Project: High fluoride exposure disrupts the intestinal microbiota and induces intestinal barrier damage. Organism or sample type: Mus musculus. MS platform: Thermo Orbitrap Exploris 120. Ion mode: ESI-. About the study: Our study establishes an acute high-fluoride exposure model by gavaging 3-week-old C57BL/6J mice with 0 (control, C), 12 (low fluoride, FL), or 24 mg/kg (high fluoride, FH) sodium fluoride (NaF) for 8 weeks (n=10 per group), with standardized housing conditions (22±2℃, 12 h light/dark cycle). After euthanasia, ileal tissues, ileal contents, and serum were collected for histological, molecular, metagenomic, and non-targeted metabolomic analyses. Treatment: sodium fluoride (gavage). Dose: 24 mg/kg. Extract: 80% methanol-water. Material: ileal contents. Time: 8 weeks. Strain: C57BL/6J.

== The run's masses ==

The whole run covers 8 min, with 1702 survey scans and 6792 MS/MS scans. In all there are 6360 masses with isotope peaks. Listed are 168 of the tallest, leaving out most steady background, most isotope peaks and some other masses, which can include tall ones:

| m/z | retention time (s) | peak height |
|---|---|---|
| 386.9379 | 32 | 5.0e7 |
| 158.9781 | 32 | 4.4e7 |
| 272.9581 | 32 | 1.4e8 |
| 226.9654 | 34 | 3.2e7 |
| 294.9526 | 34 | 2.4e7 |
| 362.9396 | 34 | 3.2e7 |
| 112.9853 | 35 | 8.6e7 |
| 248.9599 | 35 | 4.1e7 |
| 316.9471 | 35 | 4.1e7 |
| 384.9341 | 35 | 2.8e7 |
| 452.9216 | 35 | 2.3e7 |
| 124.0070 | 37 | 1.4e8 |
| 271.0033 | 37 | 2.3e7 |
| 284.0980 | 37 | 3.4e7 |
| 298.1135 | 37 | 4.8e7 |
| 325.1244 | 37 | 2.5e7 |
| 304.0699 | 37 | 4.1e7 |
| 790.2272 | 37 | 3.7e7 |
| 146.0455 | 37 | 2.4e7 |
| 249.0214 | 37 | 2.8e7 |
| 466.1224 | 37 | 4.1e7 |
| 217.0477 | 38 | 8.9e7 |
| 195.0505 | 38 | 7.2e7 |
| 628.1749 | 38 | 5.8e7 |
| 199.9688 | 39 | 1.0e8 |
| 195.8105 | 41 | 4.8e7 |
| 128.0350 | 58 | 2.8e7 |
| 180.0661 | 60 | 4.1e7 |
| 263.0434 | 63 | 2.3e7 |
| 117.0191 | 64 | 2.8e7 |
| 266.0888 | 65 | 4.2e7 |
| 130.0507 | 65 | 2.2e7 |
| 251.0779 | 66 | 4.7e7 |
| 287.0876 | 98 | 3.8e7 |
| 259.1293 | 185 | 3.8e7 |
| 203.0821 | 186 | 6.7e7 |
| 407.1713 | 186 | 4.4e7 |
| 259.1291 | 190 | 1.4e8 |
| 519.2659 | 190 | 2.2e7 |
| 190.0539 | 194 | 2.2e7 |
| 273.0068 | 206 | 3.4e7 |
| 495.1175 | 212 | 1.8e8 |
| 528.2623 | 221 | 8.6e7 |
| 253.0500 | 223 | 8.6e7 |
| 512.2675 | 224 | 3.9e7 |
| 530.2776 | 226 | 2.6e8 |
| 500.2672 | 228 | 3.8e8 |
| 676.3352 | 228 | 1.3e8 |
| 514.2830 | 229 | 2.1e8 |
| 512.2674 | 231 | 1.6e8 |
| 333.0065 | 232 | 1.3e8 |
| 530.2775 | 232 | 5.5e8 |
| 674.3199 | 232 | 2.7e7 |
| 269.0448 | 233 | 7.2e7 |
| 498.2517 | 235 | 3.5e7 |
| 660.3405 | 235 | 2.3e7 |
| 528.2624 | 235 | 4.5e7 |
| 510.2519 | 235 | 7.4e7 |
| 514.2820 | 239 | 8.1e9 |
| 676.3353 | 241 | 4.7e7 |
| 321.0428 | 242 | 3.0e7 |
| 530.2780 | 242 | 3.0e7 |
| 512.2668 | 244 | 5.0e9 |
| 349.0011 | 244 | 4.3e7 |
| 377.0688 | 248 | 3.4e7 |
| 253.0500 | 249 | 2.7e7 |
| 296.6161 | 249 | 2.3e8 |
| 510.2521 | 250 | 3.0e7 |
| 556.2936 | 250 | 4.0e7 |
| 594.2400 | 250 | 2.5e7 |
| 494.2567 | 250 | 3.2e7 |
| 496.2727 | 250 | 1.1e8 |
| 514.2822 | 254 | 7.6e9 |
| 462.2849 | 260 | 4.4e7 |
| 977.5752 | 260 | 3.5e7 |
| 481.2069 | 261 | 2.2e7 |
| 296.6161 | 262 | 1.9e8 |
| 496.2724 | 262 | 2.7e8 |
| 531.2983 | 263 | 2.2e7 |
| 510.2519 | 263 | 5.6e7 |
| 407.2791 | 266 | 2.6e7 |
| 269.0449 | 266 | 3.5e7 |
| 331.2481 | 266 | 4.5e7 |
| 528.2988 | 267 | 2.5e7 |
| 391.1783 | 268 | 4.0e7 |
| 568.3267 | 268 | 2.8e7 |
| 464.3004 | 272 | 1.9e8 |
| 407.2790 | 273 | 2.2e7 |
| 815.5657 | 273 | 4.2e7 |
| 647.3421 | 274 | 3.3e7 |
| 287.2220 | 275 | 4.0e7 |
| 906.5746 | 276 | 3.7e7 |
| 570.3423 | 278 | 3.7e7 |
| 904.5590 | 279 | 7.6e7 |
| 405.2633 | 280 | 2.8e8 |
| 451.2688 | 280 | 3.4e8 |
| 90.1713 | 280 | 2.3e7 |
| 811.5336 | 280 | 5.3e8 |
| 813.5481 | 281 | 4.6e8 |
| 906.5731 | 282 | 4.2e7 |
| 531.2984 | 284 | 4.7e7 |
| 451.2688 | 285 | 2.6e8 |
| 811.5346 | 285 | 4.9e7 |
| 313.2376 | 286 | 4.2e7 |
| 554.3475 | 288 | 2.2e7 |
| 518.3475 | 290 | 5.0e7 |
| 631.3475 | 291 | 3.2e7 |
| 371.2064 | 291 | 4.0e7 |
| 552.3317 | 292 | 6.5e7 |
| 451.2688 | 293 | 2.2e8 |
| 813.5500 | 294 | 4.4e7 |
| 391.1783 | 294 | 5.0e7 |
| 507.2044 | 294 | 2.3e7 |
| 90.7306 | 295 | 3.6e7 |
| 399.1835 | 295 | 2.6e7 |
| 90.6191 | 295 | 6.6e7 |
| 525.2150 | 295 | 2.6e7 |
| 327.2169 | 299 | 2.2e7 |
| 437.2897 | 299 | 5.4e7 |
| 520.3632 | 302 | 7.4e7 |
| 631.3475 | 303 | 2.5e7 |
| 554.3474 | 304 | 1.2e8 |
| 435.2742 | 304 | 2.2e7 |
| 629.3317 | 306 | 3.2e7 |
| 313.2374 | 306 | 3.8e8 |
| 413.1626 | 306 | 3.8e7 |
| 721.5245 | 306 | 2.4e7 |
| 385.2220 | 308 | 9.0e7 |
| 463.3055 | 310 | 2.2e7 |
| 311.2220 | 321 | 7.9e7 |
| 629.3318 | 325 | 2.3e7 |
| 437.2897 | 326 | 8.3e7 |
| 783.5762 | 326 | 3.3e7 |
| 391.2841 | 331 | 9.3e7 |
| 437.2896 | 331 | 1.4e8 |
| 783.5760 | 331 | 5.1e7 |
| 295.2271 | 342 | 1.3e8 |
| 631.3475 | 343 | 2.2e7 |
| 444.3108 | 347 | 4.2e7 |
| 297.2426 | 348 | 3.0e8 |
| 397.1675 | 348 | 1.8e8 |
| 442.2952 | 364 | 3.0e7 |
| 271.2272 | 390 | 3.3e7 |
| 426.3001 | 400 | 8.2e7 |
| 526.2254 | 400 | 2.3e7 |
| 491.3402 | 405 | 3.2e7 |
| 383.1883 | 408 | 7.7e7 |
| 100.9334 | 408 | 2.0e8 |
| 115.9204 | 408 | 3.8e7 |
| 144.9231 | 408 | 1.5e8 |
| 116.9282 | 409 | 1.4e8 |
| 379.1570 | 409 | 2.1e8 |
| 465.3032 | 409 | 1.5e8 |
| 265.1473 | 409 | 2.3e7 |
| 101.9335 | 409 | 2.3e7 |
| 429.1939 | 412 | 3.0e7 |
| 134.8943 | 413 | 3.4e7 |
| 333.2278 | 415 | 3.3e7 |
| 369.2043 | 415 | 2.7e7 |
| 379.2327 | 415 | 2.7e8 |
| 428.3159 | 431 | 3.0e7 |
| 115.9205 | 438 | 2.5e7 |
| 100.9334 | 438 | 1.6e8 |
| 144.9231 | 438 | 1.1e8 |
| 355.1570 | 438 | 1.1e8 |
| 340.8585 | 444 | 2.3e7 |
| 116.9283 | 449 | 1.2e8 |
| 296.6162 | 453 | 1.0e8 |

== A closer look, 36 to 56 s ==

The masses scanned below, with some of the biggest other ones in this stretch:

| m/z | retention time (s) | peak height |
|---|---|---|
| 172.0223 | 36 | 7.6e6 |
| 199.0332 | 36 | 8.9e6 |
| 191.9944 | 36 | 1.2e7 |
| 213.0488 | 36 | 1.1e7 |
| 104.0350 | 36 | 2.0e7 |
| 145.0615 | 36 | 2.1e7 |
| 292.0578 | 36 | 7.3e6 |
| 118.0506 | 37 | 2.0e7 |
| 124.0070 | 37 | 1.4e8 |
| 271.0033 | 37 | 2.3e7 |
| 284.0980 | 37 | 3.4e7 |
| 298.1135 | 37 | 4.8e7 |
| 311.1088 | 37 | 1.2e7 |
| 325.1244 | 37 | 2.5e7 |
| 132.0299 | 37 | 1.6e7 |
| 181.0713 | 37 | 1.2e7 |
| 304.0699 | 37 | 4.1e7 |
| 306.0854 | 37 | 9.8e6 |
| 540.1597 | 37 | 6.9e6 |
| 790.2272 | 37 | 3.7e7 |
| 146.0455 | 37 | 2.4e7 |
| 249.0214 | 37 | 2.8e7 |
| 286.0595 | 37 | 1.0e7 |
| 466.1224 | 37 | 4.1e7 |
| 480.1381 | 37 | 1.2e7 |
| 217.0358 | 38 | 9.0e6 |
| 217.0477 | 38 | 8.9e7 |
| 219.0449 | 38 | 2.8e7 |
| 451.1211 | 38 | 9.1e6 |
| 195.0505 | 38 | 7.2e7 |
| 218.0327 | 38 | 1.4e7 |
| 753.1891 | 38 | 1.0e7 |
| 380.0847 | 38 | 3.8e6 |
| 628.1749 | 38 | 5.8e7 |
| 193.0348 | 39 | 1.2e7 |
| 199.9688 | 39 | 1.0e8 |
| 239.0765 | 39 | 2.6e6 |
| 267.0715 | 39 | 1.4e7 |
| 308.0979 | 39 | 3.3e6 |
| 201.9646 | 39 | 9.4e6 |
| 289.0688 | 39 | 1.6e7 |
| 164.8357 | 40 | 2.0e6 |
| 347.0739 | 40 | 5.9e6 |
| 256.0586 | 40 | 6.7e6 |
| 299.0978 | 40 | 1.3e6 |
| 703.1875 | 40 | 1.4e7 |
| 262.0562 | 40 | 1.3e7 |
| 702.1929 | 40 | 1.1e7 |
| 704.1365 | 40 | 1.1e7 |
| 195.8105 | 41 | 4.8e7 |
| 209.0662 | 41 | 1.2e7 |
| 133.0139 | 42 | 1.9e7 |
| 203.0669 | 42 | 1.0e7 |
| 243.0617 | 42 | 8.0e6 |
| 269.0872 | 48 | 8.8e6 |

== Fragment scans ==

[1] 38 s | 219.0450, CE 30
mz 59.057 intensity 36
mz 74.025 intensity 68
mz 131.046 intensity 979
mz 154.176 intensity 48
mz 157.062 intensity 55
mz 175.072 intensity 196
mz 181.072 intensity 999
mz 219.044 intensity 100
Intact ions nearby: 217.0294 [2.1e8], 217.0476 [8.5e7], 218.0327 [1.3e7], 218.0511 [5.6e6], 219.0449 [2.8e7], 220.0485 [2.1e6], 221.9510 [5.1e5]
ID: Small ions: 157.062 C6H9N2O3-, 74.025 C2H4NO2-.

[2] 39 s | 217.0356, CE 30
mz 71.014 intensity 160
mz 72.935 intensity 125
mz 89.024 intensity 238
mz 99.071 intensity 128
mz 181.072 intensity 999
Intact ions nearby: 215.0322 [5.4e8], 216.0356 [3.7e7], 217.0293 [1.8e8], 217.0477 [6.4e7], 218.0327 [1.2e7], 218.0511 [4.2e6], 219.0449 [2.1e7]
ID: Small ions: 89.024 C3H5O3-, 71.014 C3H3O2-. Commonly read as 89.024 (lactate), though other structures fit. The spectrum may be mixed.

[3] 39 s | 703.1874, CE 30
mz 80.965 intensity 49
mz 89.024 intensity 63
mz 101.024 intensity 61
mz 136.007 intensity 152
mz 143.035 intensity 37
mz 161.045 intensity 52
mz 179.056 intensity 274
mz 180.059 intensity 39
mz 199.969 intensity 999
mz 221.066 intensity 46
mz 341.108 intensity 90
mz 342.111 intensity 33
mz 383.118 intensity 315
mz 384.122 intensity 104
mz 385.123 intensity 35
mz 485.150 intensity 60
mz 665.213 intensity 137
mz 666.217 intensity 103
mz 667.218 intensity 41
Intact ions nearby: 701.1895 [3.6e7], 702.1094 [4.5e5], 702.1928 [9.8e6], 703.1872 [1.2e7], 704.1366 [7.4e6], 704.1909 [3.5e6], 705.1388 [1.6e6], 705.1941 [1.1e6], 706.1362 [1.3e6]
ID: Small ions: 161.045 C6H9O5-, 101.024 C4H5O3-, 89.024 C3H5O3-. Formula candidates: C41H30F3N2O4S- 0.11.

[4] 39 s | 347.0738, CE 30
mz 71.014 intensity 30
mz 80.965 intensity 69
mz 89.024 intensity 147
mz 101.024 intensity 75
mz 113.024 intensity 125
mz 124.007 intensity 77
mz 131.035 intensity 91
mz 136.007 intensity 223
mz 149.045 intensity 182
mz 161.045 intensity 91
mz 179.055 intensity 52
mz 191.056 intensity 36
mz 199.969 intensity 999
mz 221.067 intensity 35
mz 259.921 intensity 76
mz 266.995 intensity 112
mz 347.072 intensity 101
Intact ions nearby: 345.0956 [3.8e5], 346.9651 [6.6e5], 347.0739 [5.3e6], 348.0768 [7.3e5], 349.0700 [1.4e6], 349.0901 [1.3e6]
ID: Small ions: 161.045 C6H9O5-, 149.045 C5H9O5-, 131.035 C5H7O4-, 113.024 C5H5O3-, 101.024 C4H5O3-, 89.024 C3H5O3-. Formula candidates: C13H19N2O5S2- 0.19.

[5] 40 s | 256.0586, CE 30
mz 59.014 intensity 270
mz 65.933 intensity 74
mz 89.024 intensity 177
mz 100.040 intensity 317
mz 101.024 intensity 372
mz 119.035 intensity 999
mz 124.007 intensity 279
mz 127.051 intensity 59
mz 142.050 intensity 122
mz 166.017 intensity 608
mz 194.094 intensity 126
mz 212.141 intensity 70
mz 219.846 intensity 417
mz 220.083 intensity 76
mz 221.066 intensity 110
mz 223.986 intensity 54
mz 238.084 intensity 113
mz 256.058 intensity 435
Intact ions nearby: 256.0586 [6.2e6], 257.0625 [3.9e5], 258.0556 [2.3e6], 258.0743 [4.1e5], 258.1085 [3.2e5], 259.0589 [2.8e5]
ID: Tentatively N-acetylglucosamine, CC(=O)NC1C(O)OC(CO)C(O)C1O or a related isomer (C8H15NO6, [M+Cl]-). (p = 0.58).
Possible structures for C8H15NO6 [M+Cl]- (probability):
  N-acetylglucosamine, CC(=O)NC1C(O)OC(CO)C(O)C1O, p=0.35
  N-Acetyl-D-Mannosamine, CC(=O)NC(C=O)C(O)C(O)C(O)CO, p=0.15
  CN(C=O)C1C(O)OC(CO)C(O)C1O, p=0.04
  none of these, p=0.46
Peak formulas, by exact mass:
  256.058 C8H15ClNO6- precursor
  142.050 C6H8NO3-
  119.035 C4H7O4- (C4H8ClNO2 lost)
  101.024 C4H5O3- (C4H10ClNO3 lost)
  100.040 C4H6NO2- (C4H9ClO4 lost)
  89.024 C3H5O3- (C5H10ClNO3 lost)
  59.014 C2H3O2- (C6H12ClNO4 lost)

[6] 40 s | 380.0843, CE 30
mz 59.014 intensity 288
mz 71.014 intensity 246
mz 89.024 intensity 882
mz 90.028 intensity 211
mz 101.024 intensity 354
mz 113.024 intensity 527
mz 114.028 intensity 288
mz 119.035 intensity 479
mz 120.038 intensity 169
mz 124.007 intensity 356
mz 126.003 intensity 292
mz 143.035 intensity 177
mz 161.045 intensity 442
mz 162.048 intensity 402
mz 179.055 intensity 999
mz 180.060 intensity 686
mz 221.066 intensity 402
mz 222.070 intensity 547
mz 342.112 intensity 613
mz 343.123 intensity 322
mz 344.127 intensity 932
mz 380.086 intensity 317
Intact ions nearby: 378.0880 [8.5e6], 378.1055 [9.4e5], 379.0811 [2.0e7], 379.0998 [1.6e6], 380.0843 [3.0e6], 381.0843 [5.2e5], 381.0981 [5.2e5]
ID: Small ions: 161.045 C6H9O5-, 143.035 C6H7O4-, 119.035 C4H7O4-, 113.024 C5H5O3-, 101.024 C4H5O3-, 89.024 C3H5O3-, 71.014 C3H3O2-, 59.014 C2H3O2-. Commonly read as 161.045 (hexose fragment), 113.024 (hexuronic acid or hexose fragment), 89.024 (lactate), though other structures fit.

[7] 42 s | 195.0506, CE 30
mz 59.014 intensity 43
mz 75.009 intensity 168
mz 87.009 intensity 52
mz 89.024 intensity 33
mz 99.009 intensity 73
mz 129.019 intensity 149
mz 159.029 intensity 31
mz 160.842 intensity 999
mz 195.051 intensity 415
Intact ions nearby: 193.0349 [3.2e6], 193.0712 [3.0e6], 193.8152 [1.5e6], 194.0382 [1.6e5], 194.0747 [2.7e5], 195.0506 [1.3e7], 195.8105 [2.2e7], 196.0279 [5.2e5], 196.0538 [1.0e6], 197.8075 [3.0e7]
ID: Ion formula C6H11O7-; adduct and structure open. Much of the strong signal is not assigned to this ion. The spectrum may be mixed.

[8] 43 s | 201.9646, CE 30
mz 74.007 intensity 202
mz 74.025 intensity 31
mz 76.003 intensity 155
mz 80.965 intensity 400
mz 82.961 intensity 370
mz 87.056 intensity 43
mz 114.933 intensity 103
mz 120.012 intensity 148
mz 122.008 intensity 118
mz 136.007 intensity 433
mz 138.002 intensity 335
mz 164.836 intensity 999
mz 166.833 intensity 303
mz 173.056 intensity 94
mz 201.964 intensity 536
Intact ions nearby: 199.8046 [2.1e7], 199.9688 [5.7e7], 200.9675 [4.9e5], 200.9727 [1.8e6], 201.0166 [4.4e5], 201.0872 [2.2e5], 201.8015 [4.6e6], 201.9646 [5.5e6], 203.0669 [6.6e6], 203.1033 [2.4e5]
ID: Tentative composition C3H5FNO4S2-.

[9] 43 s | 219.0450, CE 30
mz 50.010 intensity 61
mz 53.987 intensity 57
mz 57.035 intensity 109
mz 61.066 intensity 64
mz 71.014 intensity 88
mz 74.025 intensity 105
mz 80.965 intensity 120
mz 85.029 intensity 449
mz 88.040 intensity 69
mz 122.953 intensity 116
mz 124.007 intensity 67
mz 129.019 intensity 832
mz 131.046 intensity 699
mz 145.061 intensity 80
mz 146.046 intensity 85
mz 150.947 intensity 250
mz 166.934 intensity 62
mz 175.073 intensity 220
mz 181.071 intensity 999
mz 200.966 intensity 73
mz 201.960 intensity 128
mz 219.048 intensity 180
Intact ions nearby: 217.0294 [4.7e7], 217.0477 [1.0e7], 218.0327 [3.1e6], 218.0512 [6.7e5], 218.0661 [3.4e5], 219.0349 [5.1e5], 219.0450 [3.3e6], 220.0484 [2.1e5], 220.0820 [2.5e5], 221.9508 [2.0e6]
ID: Small ions: 145.061 C5H9N2O3-, 129.019 C5H5O4-, 88.040 C3H6NO2-, 85.029 C4H5O2-, 74.025 C2H4NO2-, 71.014 C3H3O2-, 61.066 C3H9O-, 57.035 C3H5O-.

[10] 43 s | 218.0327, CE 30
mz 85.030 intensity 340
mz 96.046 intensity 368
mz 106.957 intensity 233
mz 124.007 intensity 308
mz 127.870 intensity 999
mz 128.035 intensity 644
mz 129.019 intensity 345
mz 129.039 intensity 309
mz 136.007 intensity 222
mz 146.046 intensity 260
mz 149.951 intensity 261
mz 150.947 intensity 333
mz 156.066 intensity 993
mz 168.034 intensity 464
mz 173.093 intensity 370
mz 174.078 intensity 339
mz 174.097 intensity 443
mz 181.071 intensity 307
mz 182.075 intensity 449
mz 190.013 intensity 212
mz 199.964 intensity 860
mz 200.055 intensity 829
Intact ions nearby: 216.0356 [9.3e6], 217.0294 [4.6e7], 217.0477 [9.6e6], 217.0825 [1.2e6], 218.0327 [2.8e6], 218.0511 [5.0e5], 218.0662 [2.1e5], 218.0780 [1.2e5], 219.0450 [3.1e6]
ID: Small ions: 128.035 C5H6NO3-, 96.046 C5H6NO-, 85.030 C4H5O2-.

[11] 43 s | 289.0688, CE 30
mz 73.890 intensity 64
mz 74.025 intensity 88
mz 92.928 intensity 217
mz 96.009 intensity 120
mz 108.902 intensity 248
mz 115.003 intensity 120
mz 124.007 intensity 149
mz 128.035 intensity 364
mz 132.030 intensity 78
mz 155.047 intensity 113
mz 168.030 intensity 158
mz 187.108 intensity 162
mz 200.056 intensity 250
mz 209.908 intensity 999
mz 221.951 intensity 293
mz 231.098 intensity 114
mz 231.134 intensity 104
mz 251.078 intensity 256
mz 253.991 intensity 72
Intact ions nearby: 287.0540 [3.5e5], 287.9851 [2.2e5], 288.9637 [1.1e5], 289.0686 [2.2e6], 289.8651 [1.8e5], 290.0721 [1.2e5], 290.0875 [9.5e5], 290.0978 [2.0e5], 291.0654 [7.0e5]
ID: Small ions: 128.035 C5H6NO3-, 115.003 C4H3O4-, 96.009 C4H2NO2-, 74.025 C2H4NO2-.

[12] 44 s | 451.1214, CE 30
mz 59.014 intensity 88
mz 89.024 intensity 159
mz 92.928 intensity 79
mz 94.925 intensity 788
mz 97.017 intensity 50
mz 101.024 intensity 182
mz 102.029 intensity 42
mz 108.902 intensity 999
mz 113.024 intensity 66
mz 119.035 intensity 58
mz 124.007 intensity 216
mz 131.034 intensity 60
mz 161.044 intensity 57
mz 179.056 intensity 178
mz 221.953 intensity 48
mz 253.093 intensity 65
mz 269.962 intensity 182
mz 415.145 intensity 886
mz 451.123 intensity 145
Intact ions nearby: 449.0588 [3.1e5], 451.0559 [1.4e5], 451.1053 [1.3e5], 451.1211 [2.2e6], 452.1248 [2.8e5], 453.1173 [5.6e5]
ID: Ion C15H28ClO13-, likely [M+Cl]- of C15H28O13; structure open.

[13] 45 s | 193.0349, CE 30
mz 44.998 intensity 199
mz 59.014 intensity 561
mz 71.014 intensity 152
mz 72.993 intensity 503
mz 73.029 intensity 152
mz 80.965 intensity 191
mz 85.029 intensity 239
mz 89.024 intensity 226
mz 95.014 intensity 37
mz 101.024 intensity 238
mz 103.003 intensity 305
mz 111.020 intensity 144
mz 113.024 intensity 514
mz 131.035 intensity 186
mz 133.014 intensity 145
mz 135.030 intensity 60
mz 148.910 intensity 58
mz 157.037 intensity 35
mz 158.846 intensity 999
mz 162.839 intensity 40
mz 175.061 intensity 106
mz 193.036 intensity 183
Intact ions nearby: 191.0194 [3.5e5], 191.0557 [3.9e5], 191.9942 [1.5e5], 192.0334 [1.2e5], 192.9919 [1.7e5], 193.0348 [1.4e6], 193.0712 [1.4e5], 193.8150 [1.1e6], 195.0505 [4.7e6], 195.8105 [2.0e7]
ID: Ion formula C6H9O7-; adduct and structure open. This scan alone may not settle the call. (p = 0.98) The spectrum may be mixed.
Peak formulas, by exact mass:
  193.036 C6H9O7- precursor
  135.030 C4H7O5- (C2H2O2 lost)
  133.014 C4H5O5- (C2H4O2 lost)
  131.035 C5H7O4- (CH2O3 lost)
  113.024 C5H5O3- (CH4O4 lost)
  103.003 C3H3O4- (C3H6O3 lost)
  101.024 C4H5O3- (C2H4O4 lost)
  89.024 C3H5O3- (C3H4O4 lost)
  85.029 C4H5O2- (C2H4O5 lost)
  73.029 C3H5O2- (C3H4O5 lost)
  72.993 C2HO3- (C4H8O4 lost)
  71.014 C3H3O2- (C3H6O5 lost)
  59.014 C2H3O2- (C4H6O5 lost)
  44.998 CHO2- (C5H8O5 lost)

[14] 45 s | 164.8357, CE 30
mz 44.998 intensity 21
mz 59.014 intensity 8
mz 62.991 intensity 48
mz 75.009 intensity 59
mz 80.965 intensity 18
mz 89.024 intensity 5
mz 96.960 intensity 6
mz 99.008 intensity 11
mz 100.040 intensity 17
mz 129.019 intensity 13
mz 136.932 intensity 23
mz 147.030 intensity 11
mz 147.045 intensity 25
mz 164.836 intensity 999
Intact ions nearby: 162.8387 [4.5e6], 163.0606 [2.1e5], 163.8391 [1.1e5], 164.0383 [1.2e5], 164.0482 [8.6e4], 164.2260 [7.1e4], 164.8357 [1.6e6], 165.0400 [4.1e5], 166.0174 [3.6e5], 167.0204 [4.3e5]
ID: Unassigned.

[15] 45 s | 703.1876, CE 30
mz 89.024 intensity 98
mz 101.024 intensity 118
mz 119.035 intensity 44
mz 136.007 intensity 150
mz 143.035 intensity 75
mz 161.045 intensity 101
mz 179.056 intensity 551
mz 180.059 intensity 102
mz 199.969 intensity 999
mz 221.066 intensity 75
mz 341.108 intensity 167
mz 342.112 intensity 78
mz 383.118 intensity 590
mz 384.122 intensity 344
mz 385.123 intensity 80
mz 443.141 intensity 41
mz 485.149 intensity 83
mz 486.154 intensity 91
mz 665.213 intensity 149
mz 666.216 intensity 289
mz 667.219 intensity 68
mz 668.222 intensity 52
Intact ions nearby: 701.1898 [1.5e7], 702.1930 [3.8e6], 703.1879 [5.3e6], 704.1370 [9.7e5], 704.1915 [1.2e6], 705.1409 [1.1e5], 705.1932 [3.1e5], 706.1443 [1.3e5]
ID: Small ions: 161.045 C6H9O5-, 143.035 C6H7O4-, 101.024 C4H5O3-, 89.024 C3H5O3-.

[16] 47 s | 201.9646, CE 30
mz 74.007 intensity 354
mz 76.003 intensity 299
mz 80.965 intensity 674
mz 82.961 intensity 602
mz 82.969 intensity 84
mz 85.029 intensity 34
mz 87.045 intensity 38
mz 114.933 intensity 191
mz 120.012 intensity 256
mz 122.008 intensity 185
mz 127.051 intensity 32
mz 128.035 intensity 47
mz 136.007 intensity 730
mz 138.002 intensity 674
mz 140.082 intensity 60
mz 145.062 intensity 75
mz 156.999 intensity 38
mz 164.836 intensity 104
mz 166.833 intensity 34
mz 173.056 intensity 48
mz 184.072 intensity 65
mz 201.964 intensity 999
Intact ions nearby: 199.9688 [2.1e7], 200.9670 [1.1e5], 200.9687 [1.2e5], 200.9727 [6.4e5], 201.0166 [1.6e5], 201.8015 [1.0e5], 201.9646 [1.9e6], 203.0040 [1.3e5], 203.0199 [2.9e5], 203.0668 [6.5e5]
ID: Tentative composition C3H5FNO4S2-. (p = 0.89).
Peak formulas, by exact mass:
  201.964 C3H5FNO4S2- precursor
  138.002 C3H5FNO2S- (O2S lost)
  122.008 C3H5FNOS- (SO3 lost)
  114.933 FO2S2- (C3H5NO2 lost)
  82.961 FO2S- (C3H5NO2S lost)
  80.965 HO3S- (C3H4FNOS lost)
  74.007 C2H4NS- (CHFO4S lost)

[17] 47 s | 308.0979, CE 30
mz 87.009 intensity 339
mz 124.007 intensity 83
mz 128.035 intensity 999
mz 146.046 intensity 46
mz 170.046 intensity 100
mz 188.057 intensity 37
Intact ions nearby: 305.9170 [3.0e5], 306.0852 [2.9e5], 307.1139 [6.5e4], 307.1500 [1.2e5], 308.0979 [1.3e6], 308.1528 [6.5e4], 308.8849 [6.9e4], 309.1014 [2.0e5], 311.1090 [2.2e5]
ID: Ion C11H18NO9-, likely [M-H]- of C11H19NO9; structure open. (p = 0.93). Class: Organooxygen compounds. This scan alone may not settle the call.
Peak formulas, by exact mass:
  170.046 C7H8NO4- (C4H10O5 lost)
  146.046 C5H8NO4- (C6H10O5 lost)
  128.035 C5H6NO3- (C6H12O6 lost)
  87.009 C3H3O3-

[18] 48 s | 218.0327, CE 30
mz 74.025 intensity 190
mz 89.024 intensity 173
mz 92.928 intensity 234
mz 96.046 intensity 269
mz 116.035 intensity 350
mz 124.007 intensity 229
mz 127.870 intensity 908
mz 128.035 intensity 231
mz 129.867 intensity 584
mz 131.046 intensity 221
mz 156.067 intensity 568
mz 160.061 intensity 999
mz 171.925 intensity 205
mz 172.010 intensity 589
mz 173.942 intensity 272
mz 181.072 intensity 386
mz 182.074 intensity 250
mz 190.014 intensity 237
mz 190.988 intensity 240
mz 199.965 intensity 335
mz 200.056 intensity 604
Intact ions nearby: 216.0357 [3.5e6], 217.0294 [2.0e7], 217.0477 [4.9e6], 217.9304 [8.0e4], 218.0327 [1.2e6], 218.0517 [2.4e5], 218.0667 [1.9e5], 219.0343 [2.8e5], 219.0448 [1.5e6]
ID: Small ions: 128.035 C5H6NO3-, 116.035 C4H6NO3-, 96.046 C5H6NO-, 89.024 C3H5O3-, 74.025 C2H4NO2-. Commonly read as 89.024 (lactate), 74.025 (glycinate), though other structures fit.

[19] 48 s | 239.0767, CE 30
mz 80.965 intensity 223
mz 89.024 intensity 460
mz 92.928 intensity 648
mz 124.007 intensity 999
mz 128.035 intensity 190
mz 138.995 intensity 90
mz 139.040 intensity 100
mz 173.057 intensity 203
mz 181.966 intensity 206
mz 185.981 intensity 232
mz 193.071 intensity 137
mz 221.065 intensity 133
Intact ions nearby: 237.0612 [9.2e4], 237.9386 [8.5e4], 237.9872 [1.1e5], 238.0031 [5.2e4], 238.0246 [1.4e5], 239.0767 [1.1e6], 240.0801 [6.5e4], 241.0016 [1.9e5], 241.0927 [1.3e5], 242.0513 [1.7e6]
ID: Ion formula C8H15O8-; adduct and structure open. Much of the strong signal is not assigned to this ion.

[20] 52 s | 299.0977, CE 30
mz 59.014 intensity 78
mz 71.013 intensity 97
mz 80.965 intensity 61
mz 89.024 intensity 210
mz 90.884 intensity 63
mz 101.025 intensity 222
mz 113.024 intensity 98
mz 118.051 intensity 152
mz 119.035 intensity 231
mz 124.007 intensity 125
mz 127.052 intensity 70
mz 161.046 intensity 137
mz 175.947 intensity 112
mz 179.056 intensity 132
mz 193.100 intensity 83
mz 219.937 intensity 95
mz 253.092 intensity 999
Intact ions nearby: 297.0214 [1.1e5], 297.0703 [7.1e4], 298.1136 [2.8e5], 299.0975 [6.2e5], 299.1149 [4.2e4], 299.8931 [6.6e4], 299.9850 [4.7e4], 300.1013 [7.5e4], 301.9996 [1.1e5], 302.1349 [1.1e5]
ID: Ion formula C10H19O10-; adduct and structure open. (p = 1.00).
Peak formulas, by exact mass:
  253.092 C9H17O8- (CH2O2 lost)
  179.056 C6H11O6- (C4H8O4 lost)
  161.046 C6H9O5- (C4H10O5 lost)
  119.035 C4H7O4- (C6H12O6 lost)
  113.024 C5H5O3-
  101.025 C4H5O3- (C6H14O7 lost)
  89.024 C3H5O3-
  71.013 C3H3O2-
  59.014 C2H3O2-

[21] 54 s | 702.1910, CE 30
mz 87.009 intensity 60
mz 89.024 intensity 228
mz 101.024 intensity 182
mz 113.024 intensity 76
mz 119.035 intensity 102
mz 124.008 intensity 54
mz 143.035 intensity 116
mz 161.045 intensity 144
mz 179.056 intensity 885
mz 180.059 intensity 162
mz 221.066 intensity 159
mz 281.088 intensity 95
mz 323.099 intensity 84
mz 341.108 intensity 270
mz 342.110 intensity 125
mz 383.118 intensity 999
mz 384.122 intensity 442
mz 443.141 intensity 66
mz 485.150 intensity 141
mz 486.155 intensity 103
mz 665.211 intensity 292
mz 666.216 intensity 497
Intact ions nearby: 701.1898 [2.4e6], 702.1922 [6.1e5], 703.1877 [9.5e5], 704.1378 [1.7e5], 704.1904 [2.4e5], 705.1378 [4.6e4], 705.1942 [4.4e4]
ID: Losses from the precursor: HCl to 666.216. Small ions: 161.045 C6H9O5-, 143.035 C6H7O4-, 119.035 C4H7O4-, 113.024 C5H5O3-, 101.024 C4H5O3-, 89.024 C3H5O3-, 87.009 C3H3O3-. Commonly read as 89.024 (lactate), though other structures fit.

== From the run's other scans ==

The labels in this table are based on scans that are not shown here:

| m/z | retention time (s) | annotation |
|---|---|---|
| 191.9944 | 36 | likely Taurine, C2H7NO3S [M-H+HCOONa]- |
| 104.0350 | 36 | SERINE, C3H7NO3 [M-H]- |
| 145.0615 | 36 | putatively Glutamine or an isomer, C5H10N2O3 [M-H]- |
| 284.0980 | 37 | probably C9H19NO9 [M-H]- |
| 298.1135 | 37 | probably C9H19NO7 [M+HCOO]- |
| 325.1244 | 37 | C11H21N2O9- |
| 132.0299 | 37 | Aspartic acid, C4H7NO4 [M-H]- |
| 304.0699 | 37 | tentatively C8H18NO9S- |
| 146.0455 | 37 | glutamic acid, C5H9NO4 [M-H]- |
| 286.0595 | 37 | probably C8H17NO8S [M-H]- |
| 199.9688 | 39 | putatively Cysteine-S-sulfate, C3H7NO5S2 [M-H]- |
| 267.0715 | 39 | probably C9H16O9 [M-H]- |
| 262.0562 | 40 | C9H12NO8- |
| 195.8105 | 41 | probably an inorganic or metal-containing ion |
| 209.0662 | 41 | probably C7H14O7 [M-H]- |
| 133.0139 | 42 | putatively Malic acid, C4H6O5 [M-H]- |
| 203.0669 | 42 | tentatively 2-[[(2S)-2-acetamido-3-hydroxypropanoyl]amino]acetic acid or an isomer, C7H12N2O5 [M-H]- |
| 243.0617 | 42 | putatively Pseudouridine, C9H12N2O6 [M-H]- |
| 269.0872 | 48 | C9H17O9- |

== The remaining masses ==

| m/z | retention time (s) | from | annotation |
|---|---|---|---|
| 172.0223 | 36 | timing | probably [M-H+HCOONa]- of the molecule that gives 104.0350 (SERINE) |
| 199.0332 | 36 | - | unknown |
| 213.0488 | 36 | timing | probably [M-H+HCOONa]- of the molecule that gives 145.0615 (putatively Glutamine or an isomer) |
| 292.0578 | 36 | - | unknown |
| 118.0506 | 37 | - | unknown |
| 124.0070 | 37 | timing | probably [M-H]- of the molecule that gives 191.9944 (likely Taurine) |
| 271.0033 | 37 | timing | probably [2M+Na-2H]- of the molecule that gives 191.9944 (likely Taurine) |
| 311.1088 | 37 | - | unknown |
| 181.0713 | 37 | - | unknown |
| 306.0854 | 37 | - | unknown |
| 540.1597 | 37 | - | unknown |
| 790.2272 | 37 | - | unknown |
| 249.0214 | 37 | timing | probably [2M-H]- of the molecule that gives 191.9944 (likely Taurine) |
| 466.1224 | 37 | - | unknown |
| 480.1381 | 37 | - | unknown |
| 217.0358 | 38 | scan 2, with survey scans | probably an isotope peak of 215.0322 |
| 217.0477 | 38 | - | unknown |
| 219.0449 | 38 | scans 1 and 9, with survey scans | probably an isotope peak of 217.0477 |
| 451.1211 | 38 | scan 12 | probably C15H28O13 [M+Cl]- |
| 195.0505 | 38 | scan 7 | probably C6H11O7- (the spectrum may be mixed) |
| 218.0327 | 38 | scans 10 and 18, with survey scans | probably an isotope peak of 215.0322 |
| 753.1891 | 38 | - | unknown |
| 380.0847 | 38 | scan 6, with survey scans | probably an isotope peak of 377.0843 |
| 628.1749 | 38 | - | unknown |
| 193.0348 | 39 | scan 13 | probably C6H9O7- (the spectrum may be mixed) |
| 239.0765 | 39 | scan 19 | probably C8H15O8- (the spectrum may be mixed) |
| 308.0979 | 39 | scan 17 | probably C11H19NO9 [M-H]- |
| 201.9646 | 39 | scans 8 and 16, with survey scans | probably an isotope peak of 199.9688, and not the ion that its scan alone suggests |
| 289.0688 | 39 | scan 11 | unknown |
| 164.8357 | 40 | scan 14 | unknown |
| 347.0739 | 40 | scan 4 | unknown |
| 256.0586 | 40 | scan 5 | tentatively N-acetylglucosamine or an isomer, C8H15NO6 [M+Cl]- |
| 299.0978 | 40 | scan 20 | C10H19O10- |
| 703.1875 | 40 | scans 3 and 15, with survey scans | probably an isotope peak of 701.1895 |
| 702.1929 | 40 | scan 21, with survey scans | probably an isotope peak of 701.1895 |
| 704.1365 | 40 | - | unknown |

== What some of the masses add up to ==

- At 36 s, 4 masses probably come from one molecule, likely Taurine (C2H7NO3S): 191.9944 [M-H+HCOONa]-, 124.0070 [M-H]-, 249.0214 [2M-H]- and 271.0033 [2M+Na-2H]-.
- At 36 s, 2 masses probably come from one molecule, putatively Glutamine or an isomer (C5H10N2O3): 145.0615 [M-H]- and 213.0488 [M-H+HCOONa]-.
- At 36 s, 2 masses probably come from one molecule, SERINE (C3H7NO3): 104.0350 [M-H]- and 172.0223 [M-H+HCOONa]-.